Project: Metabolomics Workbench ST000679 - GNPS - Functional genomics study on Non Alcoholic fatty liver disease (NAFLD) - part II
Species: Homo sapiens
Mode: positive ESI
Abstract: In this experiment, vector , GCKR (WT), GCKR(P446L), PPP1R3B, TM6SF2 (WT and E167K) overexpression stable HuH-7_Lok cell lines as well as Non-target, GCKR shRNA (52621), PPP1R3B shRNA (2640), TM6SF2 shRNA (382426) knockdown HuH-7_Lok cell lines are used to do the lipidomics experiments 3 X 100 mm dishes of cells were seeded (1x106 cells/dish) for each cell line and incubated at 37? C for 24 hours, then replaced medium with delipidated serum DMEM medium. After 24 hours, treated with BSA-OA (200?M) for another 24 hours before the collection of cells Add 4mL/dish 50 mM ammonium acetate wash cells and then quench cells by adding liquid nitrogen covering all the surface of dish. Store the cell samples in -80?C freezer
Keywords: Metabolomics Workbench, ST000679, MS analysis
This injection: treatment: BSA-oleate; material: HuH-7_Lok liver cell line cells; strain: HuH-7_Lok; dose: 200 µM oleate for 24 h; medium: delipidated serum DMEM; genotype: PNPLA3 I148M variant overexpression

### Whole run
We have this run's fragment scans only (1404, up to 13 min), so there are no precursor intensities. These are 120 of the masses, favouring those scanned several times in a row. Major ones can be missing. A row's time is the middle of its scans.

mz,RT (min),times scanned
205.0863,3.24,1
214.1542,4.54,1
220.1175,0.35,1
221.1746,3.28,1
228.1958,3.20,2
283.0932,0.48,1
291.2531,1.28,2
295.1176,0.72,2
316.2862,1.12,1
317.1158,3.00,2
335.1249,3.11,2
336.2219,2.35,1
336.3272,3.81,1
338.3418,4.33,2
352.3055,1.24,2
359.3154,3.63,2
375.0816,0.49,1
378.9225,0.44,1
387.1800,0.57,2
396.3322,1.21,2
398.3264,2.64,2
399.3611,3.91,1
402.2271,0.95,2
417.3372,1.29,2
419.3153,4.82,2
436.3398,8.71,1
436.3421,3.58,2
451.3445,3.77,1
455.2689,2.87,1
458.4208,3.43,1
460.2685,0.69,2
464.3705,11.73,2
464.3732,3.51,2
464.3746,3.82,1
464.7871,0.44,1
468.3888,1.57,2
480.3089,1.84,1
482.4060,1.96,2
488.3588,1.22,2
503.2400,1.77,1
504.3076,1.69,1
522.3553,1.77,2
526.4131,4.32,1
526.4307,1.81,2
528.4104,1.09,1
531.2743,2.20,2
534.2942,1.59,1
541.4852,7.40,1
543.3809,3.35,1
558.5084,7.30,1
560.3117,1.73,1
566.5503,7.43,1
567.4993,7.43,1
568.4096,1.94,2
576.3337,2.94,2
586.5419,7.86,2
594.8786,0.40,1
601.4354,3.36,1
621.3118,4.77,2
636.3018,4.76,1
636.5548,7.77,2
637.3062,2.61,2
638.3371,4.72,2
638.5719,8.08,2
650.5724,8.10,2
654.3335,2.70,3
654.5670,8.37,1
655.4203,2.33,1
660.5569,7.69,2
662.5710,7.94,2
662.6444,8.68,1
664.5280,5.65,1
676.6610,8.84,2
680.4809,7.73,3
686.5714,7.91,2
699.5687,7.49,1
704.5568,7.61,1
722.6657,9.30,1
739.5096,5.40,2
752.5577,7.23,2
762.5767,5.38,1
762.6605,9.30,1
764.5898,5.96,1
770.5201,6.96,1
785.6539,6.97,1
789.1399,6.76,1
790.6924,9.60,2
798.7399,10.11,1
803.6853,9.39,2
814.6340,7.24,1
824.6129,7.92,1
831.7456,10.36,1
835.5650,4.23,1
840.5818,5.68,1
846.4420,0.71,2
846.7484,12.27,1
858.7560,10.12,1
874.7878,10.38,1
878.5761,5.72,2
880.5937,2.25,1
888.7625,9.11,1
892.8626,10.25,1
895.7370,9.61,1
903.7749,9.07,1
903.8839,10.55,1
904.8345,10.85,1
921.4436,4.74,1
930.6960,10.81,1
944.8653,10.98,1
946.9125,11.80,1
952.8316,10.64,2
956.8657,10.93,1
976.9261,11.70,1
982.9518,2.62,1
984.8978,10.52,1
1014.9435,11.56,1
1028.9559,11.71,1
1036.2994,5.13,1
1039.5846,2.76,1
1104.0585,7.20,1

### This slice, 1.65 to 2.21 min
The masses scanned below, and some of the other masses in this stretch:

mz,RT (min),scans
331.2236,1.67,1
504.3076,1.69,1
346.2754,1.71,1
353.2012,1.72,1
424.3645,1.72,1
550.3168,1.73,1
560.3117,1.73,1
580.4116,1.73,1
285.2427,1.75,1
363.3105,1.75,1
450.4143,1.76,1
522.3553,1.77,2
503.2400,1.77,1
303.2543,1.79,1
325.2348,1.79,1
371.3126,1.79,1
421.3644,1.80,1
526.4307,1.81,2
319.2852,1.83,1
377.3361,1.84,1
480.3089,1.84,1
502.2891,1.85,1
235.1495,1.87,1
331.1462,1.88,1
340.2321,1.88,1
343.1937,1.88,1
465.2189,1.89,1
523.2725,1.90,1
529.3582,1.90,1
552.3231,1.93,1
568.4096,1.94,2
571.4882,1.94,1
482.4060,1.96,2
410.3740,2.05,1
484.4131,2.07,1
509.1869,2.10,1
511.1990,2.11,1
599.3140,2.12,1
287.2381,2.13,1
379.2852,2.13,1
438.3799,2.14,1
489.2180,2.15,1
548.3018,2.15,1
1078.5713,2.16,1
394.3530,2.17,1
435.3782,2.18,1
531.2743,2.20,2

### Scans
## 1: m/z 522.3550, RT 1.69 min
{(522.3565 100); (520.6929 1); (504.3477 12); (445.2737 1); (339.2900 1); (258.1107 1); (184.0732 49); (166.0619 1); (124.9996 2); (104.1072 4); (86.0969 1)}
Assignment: Lipid: LPC 18:1 (C26H52NO7P, [M+H]+).
Assigned peaks:
- 104.1072 C5H14NO+
- 124.9996 C2H6O4P+
- 184.0732 C5H15NO4P+
- 504.3477 C26H51NO6P+ (H2O lost)
- 522.3565 precursor

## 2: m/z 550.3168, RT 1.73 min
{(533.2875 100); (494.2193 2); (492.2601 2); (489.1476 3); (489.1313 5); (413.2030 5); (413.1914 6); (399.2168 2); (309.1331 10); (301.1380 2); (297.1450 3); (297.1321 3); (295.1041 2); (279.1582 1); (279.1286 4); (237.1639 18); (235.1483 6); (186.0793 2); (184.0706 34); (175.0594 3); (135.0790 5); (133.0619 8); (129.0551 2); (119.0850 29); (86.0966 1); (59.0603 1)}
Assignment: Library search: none. No confident formula. Precursor loses NH3 to 533.2875. By mass alone: 119.0850 C9H11+.

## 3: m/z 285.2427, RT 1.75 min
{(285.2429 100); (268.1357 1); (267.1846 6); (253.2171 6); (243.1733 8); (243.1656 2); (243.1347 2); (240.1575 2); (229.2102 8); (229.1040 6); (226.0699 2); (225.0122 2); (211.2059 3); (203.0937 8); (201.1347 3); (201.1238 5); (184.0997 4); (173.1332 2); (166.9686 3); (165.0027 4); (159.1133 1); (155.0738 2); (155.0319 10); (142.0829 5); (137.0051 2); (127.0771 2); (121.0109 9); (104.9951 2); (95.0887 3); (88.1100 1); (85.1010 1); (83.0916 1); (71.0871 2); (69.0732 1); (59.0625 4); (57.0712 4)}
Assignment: Ion formula probably C17H33O3+.

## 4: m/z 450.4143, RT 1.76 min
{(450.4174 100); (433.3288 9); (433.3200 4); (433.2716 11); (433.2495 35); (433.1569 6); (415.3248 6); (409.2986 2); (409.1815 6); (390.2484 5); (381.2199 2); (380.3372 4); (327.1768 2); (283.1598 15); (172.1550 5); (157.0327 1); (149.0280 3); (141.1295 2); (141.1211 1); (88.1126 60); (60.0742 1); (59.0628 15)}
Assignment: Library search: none. No confident formula. By mass alone: 172.1550 C7H18N5+, 88.1126 C5H14N+.

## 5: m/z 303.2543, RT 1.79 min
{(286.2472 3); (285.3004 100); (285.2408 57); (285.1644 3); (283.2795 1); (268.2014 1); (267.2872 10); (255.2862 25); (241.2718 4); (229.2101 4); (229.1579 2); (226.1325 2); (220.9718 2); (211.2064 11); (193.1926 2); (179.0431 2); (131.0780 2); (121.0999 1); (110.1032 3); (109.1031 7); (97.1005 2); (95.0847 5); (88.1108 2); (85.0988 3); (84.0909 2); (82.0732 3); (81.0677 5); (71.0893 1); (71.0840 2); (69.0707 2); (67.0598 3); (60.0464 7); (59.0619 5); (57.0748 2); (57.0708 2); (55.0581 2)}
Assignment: Ion formula probably C17H35O4+. This scan alone may not settle the call.

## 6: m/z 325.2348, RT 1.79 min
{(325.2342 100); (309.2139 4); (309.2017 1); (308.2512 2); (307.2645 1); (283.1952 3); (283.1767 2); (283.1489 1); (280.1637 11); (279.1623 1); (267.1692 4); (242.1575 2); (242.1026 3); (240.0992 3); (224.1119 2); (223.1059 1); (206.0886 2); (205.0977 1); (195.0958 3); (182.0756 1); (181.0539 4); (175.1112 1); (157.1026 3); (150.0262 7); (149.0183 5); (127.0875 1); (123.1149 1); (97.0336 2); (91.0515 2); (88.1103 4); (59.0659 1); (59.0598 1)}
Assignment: Ion formula C17H34NaO4+; adduct and structure open. This ion alone may not settle the call.

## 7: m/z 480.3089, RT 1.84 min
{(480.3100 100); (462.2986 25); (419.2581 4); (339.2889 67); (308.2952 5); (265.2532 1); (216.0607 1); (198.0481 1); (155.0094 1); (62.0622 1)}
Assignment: [M+H]+ of LPE 18:1, C23H46NO7P (rule-based lipid annotation).
Assigned peaks:
- 308.2952 C20H38NO+ (C3H9O6P lost)
- 339.2889 C21H39O3+ (C2H8NO4P lost)
- 419.2581 C21H40O6P+ (C2H7NO lost)
- 462.2986 C23H45NO6P+ (H2O lost)
- 480.3100 precursor

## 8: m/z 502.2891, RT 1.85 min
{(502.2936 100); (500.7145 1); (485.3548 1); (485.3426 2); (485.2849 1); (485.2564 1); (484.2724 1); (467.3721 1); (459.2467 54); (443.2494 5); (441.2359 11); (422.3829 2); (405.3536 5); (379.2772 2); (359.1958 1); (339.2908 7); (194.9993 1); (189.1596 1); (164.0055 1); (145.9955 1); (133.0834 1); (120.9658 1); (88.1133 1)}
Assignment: Appears at about the same time as scan 7, and together they fit one molecule, C23H46NO7P, as [M+H]+ there and [M+Na]+ here. LPE 18:1, C23H46NO7P, [M+Na]+ (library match). (lysophosphatidylethanolamine).
Assigned peaks:
- 339.2908 C21H39O3+ (C2H7NNaO4P lost)
- 441.2359 C21H39NaO6P+ (C2H7NO lost)
- 459.2467 C21H41NaO7P+ (C2H5N lost)
- 502.2936 precursor

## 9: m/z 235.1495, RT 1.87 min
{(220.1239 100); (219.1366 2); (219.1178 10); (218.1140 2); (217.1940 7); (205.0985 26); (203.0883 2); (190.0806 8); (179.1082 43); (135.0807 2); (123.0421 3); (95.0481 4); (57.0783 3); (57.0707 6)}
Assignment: Ion formula probably C18H19+. May be an in-source fragment. Estimated probability 0.74.
Assigned peaks:
- 57.0707 C4H9+ (C14H10 lost)
- 219.1178 C17H15+ (CH4 lost)
- 220.1239 C17H16+•

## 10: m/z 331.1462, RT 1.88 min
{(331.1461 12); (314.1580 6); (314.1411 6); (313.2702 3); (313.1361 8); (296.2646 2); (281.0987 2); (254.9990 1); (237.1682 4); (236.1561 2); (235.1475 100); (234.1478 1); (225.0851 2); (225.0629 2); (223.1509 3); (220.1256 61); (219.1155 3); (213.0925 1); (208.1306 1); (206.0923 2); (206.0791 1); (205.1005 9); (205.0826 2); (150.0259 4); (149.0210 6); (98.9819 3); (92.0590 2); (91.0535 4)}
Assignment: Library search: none. Formula candidates: C19H24O3P+ 0.41.

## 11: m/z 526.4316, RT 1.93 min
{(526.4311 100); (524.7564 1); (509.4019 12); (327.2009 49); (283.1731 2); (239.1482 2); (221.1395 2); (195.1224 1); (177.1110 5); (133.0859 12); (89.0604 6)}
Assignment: C27H60NO8+; most likely C27H56O8 as [M+NH4]+. No structure assigned. Estimated probability 0.92. Class: Organooxygen compounds.
Assigned peaks:
- 327.2009 C14H31O8+ (C13H29N lost)
- 509.4019 C27H57O8+ (NH3 lost)
- 526.4311 precursor

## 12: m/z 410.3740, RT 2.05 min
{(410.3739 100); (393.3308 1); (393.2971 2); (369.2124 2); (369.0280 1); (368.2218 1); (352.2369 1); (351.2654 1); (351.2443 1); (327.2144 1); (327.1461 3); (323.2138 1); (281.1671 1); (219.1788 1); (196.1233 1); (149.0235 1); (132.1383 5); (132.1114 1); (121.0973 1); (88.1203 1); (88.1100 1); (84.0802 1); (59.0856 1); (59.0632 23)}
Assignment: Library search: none. No confident formula. By mass alone: 132.1383 C7H18NO+, 59.0856 C4H11+.

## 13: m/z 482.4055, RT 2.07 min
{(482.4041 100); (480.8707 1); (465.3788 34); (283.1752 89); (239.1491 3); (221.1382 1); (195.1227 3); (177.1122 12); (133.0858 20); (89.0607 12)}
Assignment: C25H56NO7+; most likely C25H52O7 as [M+NH4]+. No structure assigned. Estimated probability 0.94. Class: Organooxygen compounds.
Assigned peaks:
- 283.1752 C12H27O7+ (C13H29N lost)
- 465.3788 C25H53O7+ (NH3 lost)
- 482.4041 precursor
Candidates for C25H52O7 [M+NH4]+, with the chance of each:
- 0.22 CCCCCCCCCCCCCOCCOCCOCCOCCOCCOCCO
- 0.10 CCCCCCCCCCCC(C)OCCOCCOCCOCCOCCOCCO (in silico)
- 0.68 not listed

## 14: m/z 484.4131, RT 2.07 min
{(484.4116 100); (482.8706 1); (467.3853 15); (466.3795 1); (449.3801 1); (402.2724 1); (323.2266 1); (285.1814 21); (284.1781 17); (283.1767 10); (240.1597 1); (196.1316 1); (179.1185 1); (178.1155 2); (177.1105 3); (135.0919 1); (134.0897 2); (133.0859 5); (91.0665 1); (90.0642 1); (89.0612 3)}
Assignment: Ion formula probably C25H56NO7+. The selected precursor is its M+2 isotope peak.

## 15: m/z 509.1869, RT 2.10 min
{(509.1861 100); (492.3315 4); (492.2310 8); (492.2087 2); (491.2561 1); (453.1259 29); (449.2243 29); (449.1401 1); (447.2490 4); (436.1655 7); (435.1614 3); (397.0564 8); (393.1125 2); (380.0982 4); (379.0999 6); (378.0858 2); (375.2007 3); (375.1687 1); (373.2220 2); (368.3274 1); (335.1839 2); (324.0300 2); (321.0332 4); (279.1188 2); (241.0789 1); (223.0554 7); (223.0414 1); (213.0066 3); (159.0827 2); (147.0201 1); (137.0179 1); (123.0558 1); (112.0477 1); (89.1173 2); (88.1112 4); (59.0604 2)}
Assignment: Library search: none. No confident formula. Precursor loses C4H8 to 453.1259. By mass alone: 88.1112 C5H14N+, 59.0604 C2H7N2+.

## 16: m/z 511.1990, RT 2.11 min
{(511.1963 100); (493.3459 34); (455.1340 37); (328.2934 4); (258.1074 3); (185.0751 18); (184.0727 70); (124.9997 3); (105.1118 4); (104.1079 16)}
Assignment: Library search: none. No confident formula. Precursor loses C4H8 to 455.1340. By mass alone: 104.1079 C5H14NO+. Possible markers: 104.1079 (choline).

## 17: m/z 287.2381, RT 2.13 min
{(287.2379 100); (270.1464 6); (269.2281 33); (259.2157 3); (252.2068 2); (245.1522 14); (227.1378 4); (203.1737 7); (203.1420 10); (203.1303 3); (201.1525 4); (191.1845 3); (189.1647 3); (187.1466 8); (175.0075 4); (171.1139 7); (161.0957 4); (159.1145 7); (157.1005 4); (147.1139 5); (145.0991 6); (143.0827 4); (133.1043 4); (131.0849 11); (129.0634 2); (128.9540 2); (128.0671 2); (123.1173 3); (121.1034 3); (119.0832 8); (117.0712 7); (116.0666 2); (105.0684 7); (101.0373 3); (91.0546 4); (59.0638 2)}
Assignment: Ion formula C20H31O+; adduct and structure open.

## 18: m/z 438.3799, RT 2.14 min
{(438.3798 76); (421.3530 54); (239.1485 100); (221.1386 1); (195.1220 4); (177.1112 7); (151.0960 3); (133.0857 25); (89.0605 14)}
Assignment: C23H52NO6+; most likely C23H48O6 as [M+NH4]+. No structure assigned. Estimated probability 0.98. Class: Organooxygen compounds.
Assigned peaks:
- 195.1220 C8H19O5+
- 239.1485 C10H23O6+ (C13H29N lost)
- 421.3530 C23H49O6+ (NH3 lost)
- 438.3798 precursor
Candidates for C23H48O6 [M+NH4]+, with the chance of each:
- 0.20 2-[2-[2-[2-(2-tridecoxyethoxy)ethoxy]ethoxy]ethoxy]ethanol, CCCCCCCCCCCCCOCCOCCOCCOCCOCCO
- 0.08 CCCCCCCCCCCC(C)OCCOCCOCCOCCOCCO (in silico)
- 0.03 CC(C)CC(C)CCCC(C)CCOCCOCCOCCOCCOCCO
- 0.69 not listed

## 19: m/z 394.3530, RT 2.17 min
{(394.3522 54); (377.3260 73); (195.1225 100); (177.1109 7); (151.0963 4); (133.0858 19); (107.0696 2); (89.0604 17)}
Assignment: C21H48NO5+; most likely C21H44O5 as [M+NH4]+. No structure assigned. Estimated probability 0.95. Class: Organooxygen compounds.
Assigned peaks:
- 151.0963 C6H15O4+
- 195.1225 C8H19O5+ (C13H29N lost)
- 377.3260 C21H45O5+ (NH3 lost)
- 394.3522 precursor
Candidates for C21H44O5 [M+NH4]+, with the chance of each:
- 0.26 2-[2-[2-(2-tridecoxyethoxy)ethoxy]ethoxy]ethanol, CCCCCCCCCCCCCOCCOCCOCCOCCO
- 0.03 2-[2-[2-[2-(11-methyldodecoxy)ethoxy]ethoxy]ethoxy]ethanol, CC(C)CCCCCCCCCCOCCOCCOCCOCCO
- 0.71 not listed

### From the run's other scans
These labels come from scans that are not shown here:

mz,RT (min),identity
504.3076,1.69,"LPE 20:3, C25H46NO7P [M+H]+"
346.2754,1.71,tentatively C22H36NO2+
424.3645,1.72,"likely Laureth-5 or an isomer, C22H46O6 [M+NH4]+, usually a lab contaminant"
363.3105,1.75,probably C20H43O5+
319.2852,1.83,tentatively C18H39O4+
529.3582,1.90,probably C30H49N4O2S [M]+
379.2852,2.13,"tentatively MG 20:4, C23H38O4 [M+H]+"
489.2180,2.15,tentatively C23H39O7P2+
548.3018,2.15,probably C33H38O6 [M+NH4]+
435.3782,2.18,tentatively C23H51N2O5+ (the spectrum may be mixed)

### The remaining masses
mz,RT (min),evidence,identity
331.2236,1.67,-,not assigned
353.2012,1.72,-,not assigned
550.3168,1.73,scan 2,not assigned
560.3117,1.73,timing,probably [M+K]+ of the molecule that gives 522.3553 (LPC 18:1)
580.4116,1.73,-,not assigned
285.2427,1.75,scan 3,tentatively C17H33O3+
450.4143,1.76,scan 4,not assigned
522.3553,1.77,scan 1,"LPC 18:1, C26H52NO7P [M+H]+"
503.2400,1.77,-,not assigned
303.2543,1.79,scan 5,tentatively C17H35O4+
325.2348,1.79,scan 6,probably C17H34NaO4+
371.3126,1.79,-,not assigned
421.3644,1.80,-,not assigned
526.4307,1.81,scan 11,"probably C27H56O8 [M+NH4]+, in a PEG-type series, so probably a contaminant"
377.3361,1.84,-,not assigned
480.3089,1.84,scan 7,"LPE 18:1, C23H46NO7P [M+H]+"
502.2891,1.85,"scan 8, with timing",probably [M+Na]+ of the molecule that gives 480.3089 (LPE 18:1)
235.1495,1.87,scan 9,tentatively C18H19+
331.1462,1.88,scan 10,not assigned
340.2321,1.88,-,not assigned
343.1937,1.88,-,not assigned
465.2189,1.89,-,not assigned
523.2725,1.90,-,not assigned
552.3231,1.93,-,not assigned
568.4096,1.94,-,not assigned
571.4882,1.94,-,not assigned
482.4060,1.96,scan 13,"probably C25H52O7 [M+NH4]+, in a PEG-type series, so probably a contaminant"
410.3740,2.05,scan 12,not assigned
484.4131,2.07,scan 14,perhaps an isotope peak of C25H56NO7+
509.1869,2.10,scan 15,not assigned
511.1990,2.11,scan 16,not assigned
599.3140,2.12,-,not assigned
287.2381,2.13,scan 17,probably C20H31O+
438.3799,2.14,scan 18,"probably C23H48O6 [M+NH4]+, in a PEG-type series, so probably a contaminant"
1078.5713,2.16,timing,probably [2M+NH4]+ of the molecule that gives 548.3018 (C33H38O6)
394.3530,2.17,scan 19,"probably C21H44O5 [M+NH4]+, in a PEG-type series, so probably a contaminant"
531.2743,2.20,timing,probably [M+H]+ of the molecule that gives 548.3018 (C33H38O6)

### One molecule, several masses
- At 1.77 min, 2 masses probably come from one molecule, LPC 18:1 (C26H52NO7P): 522.3553 [M+H]+ and 560.3117 [M+K]+.
- At 1.84 min, 2 masses probably come from one molecule, LPE 18:1 (C23H46NO7P): 480.3089 [M+H]+ and 502.2891 [M+Na]+.
- At 2.15 min, 3 masses probably come from one molecule, C33H38O6: 548.3018 [M+NH4]+, 531.2743 [M+H]+ and 1078.5713 [2M+NH4]+.